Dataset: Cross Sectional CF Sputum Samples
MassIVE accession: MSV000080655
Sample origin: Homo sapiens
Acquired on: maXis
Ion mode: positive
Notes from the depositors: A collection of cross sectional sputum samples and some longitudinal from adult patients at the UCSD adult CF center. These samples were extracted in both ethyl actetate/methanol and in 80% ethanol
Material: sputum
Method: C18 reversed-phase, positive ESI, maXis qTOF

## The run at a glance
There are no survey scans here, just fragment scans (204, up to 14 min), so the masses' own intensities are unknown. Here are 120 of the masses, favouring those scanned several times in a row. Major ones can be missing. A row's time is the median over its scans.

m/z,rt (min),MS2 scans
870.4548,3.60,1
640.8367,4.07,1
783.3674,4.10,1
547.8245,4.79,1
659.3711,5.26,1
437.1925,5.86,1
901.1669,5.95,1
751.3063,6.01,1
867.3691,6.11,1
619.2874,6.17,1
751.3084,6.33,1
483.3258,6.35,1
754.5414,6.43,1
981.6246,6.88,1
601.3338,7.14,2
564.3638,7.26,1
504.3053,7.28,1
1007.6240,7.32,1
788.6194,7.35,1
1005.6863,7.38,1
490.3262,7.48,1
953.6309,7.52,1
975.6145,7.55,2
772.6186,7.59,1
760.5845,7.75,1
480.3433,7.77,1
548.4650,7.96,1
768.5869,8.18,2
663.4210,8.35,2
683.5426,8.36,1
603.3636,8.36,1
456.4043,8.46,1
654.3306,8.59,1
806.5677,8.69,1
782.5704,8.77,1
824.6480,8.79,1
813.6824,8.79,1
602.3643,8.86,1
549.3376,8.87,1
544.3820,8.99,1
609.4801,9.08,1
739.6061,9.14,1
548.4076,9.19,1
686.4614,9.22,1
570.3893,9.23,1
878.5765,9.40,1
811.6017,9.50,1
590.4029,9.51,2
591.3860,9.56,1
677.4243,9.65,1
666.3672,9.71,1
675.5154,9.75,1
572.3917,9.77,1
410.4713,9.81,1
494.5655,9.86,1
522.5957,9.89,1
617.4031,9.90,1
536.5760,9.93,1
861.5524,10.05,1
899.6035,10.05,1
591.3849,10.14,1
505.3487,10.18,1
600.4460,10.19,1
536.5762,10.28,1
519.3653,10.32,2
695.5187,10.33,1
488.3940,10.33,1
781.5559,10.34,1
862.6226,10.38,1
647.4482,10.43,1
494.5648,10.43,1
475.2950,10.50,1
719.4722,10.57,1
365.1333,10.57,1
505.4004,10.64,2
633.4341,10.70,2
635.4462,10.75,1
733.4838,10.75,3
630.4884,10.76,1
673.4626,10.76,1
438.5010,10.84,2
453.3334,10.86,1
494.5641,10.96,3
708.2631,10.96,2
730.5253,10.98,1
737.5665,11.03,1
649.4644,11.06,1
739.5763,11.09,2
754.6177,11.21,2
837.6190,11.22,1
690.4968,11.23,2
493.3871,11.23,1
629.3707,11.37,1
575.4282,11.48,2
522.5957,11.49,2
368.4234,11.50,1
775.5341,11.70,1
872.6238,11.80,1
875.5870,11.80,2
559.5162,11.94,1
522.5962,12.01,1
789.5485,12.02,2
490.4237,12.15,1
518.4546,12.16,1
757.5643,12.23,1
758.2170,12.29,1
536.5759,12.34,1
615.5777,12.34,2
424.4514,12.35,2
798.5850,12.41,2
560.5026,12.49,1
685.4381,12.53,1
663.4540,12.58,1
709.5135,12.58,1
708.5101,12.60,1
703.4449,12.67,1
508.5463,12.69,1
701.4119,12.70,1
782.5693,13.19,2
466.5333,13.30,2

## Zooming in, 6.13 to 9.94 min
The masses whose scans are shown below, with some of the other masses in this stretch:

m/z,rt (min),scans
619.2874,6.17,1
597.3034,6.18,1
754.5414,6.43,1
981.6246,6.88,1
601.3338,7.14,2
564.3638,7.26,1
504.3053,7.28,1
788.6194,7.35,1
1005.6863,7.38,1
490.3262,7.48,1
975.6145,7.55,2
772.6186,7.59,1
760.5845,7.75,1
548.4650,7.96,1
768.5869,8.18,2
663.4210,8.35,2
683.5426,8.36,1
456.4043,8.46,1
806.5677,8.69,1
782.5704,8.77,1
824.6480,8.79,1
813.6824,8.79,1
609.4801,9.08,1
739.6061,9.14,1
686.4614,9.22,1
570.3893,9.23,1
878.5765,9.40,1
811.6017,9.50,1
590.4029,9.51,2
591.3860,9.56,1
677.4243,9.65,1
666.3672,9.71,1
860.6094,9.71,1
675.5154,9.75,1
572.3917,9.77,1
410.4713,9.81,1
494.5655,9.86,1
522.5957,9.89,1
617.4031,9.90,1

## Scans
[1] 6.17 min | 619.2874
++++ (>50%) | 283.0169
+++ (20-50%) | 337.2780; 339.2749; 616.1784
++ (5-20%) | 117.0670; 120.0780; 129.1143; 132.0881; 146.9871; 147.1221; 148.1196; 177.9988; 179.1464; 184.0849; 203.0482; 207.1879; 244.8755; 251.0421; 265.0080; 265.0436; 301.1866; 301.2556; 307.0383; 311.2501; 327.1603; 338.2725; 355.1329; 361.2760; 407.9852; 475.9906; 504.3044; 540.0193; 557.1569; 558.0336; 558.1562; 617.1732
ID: Ion formula probably C27H49NaO12P+. This ion alone may not settle the call.

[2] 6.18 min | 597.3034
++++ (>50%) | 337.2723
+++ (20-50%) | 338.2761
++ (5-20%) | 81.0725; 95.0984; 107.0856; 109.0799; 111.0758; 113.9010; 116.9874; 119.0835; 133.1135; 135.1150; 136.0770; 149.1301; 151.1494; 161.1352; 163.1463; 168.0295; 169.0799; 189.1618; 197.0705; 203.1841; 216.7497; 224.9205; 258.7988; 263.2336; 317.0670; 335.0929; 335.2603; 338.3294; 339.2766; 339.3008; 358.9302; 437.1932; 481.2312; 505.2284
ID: Probably LPI 18:2, C27H49O12P, as [M+H]+.
Fragment ions: m/z 107.0856 C8H11+ | m/z 317.0670 C16H13O7+ | m/z 335.2603 C21H35O3+ | m/z 337.2723 C21H37O3+ | m/z 437.1932 C19H34O9P+ (loss of C8H16O3)

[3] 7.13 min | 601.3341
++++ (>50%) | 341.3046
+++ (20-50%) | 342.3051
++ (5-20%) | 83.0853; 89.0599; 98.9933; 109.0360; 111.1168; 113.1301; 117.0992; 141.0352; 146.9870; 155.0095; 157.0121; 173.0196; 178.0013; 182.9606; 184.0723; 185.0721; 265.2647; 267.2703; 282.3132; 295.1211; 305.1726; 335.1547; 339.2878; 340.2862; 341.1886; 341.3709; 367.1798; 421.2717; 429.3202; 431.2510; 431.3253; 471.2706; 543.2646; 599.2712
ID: Tentatively the lipid LPI 18:0 (C27H53O12P, [M+H]+).
Fragment ions: m/z 83.0853 C6H11+ | m/z 89.0599 C4H9O2+ | m/z 111.1168 C8H15+ | m/z 155.0095 C3H8O5P+ | m/z 157.0121 C6H5O5+ | m/z 305.1726 C18H25O4+ | m/z 339.2878 C21H39O3+ | m/z 341.3046 C21H41O3+ | m/z 421.2717 C21H42O6P+ (loss of C6H12O6) | m/z 429.3202 C24H45O6+ (loss of C3H9O6P) | m/z 431.3253 C24H48O4P+ (loss of C3H6O8) | m/z 471.2706 C21H44O9P+ (loss of C6H10O3)

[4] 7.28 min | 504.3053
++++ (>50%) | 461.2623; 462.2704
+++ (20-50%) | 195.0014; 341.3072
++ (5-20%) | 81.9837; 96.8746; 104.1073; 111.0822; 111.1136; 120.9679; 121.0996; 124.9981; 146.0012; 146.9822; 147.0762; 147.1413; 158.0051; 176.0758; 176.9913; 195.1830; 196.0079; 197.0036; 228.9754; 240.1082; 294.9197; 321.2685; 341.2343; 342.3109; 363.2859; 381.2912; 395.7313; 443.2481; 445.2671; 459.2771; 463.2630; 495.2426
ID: The ion is C23H48NNaO7P+. Likely class: Glycerophospholipids.
Fragment ions: m/z 104.1073 C5H14NO+ | m/z 120.9679 C2H2O4P+ | m/z 146.0012 C4H5NO3P+ | m/z 146.9822 C2H5NaO4P+ | m/z 176.9913 C3H7NaO5P+ | m/z 195.0014 C3H9NaO6P+ | m/z 341.3072 C21H41O3+ (loss of C2H7NNaO4P) | m/z 363.2859 C21H40NaO3+ (loss of C2H8NO4P) | m/z 445.2671 C21H43NaO6P+ (loss of C2H5NO) | m/z 461.2623 C21H43NaO7P+ (loss of C2H5N)

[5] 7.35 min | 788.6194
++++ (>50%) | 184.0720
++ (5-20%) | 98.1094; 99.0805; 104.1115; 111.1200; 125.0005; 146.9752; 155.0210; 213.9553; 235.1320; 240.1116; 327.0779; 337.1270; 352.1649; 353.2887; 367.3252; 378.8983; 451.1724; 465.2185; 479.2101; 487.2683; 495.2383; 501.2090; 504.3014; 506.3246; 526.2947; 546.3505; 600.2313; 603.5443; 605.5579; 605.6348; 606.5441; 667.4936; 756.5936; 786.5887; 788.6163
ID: [M+H]+ of PC 36:1, C44H86NO8P (rule-based lipid annotation). Sum composition; the individual chains are not resolved.
Fragment ions: m/z 99.0805 C6H11O+ | m/z 125.0005 C2H6O4P+ | m/z 235.1320 C14H19O3+ | m/z 506.3246 C25H49NO7P+ | m/z 603.5443 C36H76O4P+ (loss of C8H11NO4) | m/z 606.5441 C38H72NO4+ (loss of C6H15O4P) | m/z 756.5936 C43H83NO7P+ (loss of CH4O) | m/z 788.6163 C44H87NO8P+ (precursor)

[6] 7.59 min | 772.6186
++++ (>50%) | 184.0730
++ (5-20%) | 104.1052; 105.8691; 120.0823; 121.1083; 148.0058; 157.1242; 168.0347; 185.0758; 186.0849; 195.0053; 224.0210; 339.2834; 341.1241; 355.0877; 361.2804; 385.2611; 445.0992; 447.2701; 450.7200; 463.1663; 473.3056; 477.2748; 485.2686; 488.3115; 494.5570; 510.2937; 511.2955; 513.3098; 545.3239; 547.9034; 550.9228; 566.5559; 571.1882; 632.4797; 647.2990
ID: Level 3: PC O-36:2 | C44H86NO7P | [M+H]+.
Fragment ions: m/z 195.0053 C5H8O6P+ | m/z 473.3056 C25H46O6P+ | m/z 488.3115 C25H47NO6P+

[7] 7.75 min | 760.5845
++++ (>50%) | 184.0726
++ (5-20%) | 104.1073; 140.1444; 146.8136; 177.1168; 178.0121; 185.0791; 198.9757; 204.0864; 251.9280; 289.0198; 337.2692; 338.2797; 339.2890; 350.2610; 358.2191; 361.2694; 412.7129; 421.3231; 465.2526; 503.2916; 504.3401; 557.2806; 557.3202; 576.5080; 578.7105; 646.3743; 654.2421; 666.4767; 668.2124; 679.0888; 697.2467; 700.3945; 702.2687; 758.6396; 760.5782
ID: phosphatidylcholine; PC 34:1; C42H82NO8P; [M+H]+.
Fragment ions: m/z 104.1073 C5H14NO+ | m/z 140.1444 C9H18N+ | m/z 178.0121 CH9NO7P+ | m/z 204.0864 C8H14NO5+ | m/z 338.2797 C17H41NO3P+ | m/z 339.2890 C21H39O3+ | m/z 576.5080 C33H71NO4P+ (loss of C9H12O4) | m/z 760.5782 C42H83NO8P+ (precursor)

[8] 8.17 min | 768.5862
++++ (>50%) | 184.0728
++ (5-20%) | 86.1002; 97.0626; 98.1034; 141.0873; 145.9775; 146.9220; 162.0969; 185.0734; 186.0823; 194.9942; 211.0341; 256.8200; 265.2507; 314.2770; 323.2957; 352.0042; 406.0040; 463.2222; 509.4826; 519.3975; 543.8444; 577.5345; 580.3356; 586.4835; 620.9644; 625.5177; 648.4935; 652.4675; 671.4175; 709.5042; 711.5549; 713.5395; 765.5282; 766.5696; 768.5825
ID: Level 3: PC O-36:4 | C44H82NO7P | [M+H]+.
Fragment ions: m/z 265.2507 C18H33O+ | m/z 323.2957 C21H39O2+ | m/z 519.3975 C32H56O3P+ | m/z 586.4835 C37H64NO4+ | m/z 648.4935 C35H71NO7P+ (loss of C9H12) | m/z 652.4675 C37H67NO6P+ (loss of C7H16O) | m/z 768.5825 C44H83NO7P+ (precursor)

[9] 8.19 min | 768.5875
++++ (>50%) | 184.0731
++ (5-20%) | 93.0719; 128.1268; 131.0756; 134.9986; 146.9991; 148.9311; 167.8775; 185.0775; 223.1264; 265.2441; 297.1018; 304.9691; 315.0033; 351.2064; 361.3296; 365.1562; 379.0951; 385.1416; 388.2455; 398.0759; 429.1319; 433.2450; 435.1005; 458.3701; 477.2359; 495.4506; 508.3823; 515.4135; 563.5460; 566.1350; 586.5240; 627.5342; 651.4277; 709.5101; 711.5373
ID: Ion formula probably C44H83NO7P+. Likely class: Glycerophospholipids.
Fragment ions: m/z 351.2064 C20H32O3P+ | m/z 361.3296 C21H45O4+ | m/z 627.5342 C41H71O4+

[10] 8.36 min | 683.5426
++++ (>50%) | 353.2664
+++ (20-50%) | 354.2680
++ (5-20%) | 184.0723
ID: The ion is C38H76NaO8+.

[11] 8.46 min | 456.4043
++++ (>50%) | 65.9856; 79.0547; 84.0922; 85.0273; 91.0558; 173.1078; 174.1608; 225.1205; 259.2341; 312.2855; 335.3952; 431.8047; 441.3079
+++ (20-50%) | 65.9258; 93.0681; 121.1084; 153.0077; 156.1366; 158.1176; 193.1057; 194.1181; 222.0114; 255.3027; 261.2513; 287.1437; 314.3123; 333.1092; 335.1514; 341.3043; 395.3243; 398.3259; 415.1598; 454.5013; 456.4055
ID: Ion formula probably C27H54NO4+. Some main peaks are unassigned, so the spectrum may be mixed.

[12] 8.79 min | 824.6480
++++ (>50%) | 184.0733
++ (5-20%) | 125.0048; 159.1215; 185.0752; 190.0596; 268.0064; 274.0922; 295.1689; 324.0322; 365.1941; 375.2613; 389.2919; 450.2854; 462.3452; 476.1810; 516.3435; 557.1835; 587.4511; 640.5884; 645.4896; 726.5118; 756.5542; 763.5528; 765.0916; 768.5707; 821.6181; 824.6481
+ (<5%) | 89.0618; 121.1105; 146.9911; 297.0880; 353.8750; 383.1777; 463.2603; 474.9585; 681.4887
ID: Level 3: PC O-40:4 | C48H90NO7P | [M+H]+.
Fragment ions: m/z 297.0880 C14H18O5P+ | m/z 516.3435 C27H51NO6P+ | m/z 645.4896 C36H70O7P+ (loss of C12H21N) | m/z 681.4887 C39H70O7P+ (loss of C9H21N) | m/z 824.6481 C48H91NO7P+ (precursor)

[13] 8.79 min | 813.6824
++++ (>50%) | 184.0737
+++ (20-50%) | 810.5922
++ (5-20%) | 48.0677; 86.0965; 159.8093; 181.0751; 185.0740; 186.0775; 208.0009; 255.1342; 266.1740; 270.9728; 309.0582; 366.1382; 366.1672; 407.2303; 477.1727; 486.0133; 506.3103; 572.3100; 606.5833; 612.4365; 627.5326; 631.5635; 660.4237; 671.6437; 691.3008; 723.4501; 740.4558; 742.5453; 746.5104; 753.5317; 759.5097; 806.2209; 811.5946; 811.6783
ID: SM 42:2;O2, C47H93N2O6P, [M+H]+; sphingomyelin by its class-specific fragments.
Fragment ions: m/z 86.0965 C5H12N+ | m/z 181.0751 C12H9N2+ | m/z 208.0009 C5H7NO6P+ | m/z 266.1740 C15H24NO3+ | m/z 606.5833 C39H76NO3+

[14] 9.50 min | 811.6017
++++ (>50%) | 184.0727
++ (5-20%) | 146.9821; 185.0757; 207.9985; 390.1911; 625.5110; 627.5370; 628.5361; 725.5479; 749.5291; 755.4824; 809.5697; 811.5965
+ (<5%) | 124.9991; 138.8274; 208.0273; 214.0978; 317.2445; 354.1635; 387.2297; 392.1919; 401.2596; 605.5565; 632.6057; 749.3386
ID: Tentatively the lipid PC 38:4 (C46H84NO8P, [M+H]+). What was isolated is the M+1 isotope of that ion.

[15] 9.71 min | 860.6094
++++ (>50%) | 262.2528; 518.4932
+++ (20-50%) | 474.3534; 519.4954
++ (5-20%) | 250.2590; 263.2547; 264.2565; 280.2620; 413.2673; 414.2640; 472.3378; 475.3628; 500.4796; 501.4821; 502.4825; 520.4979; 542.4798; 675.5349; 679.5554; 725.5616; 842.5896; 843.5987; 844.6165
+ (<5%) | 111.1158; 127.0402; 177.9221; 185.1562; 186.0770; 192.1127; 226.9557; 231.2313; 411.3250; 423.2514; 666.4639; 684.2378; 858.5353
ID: Ion C46H86NO13+, likely [M+H]+ of C46H85NO13; structure open. Likely class: Sphingolipids.
Fragment ions: m/z 111.1158 C8H15+ | m/z 186.0770 C8H12NO4+ | m/z 231.2313 C14H31O2+ | m/z 262.2528 C18H32N+ | m/z 280.2620 C18H34NO+ | m/z 411.3250 C28H43O2+ | m/z 413.2673 C26H37O4+ | m/z 414.2640 C25H36NO4+ | m/z 423.2514 C27H35O4+ | m/z 475.3628 C26H51O7+ | m/z 518.4932 C34H64NO2+ | m/z 542.4798 C32H64NO5+

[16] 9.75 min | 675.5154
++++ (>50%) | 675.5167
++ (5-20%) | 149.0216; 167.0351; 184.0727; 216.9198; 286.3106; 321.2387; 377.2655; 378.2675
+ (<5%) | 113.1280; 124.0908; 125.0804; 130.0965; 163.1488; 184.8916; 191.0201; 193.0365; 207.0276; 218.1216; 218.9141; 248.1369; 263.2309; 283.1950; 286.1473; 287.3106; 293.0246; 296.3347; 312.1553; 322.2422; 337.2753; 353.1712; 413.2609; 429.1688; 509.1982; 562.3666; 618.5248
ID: Low-mass fragments fit 163.1488 C12H19+, 130.0965 C5H12N3O+.

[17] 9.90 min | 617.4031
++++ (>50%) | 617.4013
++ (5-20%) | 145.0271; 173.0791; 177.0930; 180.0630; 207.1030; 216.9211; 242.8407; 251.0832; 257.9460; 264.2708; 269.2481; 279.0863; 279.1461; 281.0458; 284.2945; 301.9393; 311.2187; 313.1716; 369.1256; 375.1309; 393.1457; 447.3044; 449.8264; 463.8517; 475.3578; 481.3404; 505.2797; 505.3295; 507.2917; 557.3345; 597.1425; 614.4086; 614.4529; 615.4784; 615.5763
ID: Ion formula probably C36H57O8+.

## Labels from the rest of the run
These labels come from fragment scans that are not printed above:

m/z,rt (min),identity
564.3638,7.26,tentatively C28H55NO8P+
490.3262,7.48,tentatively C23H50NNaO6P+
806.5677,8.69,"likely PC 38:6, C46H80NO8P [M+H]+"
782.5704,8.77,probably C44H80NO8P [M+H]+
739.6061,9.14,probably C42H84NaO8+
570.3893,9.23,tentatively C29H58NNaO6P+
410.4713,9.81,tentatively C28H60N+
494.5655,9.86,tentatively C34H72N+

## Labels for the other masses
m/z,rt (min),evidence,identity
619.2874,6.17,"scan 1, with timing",probably [M+Na]+ of the molecule that gives 597.3034 (likely LPI 18:2)
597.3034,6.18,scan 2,"likely LPI 18:2, C27H49O12P [M+H]+"
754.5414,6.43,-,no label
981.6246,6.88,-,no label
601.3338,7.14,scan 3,"tentatively LPI 18:0, C27H53O12P [M+H]+"
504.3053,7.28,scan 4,C23H48NNaO7P+
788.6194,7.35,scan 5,"PC 36:1, C44H86NO8P [M+H]+"
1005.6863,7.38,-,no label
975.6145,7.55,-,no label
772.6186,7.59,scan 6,"PC O-36:2, C44H86NO7P [M+H]+"
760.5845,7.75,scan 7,"PC 34:1, C42H82NO8P [M+H]+"
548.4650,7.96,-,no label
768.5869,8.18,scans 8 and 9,"PC O-36:4, C44H82NO7P [M+H]+"
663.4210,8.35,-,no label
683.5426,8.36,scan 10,C38H76NaO8+
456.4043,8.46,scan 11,tentatively C27H54NO4+ (the spectrum may be mixed)
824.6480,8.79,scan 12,"PC O-40:4, C48H90NO7P [M+H]+"
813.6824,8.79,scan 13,"SM 42:2;O2, C47H93N2O6P [M+H]+"
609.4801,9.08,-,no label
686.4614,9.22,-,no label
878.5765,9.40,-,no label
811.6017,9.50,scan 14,perhaps an isotope peak of C46H85NO8P+
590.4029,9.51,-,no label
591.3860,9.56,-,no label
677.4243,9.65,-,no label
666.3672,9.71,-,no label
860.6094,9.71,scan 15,probably C46H85NO13 [M+H]+
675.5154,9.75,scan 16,no label
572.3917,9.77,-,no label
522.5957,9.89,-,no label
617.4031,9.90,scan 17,tentatively C36H57O8+

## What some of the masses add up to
- At 6.18 min, 2 masses probably come from one molecule, likely LPI 18:2 (C27H49O12P): 597.3034 [M+H]+ and 619.2874 [M+Na]+.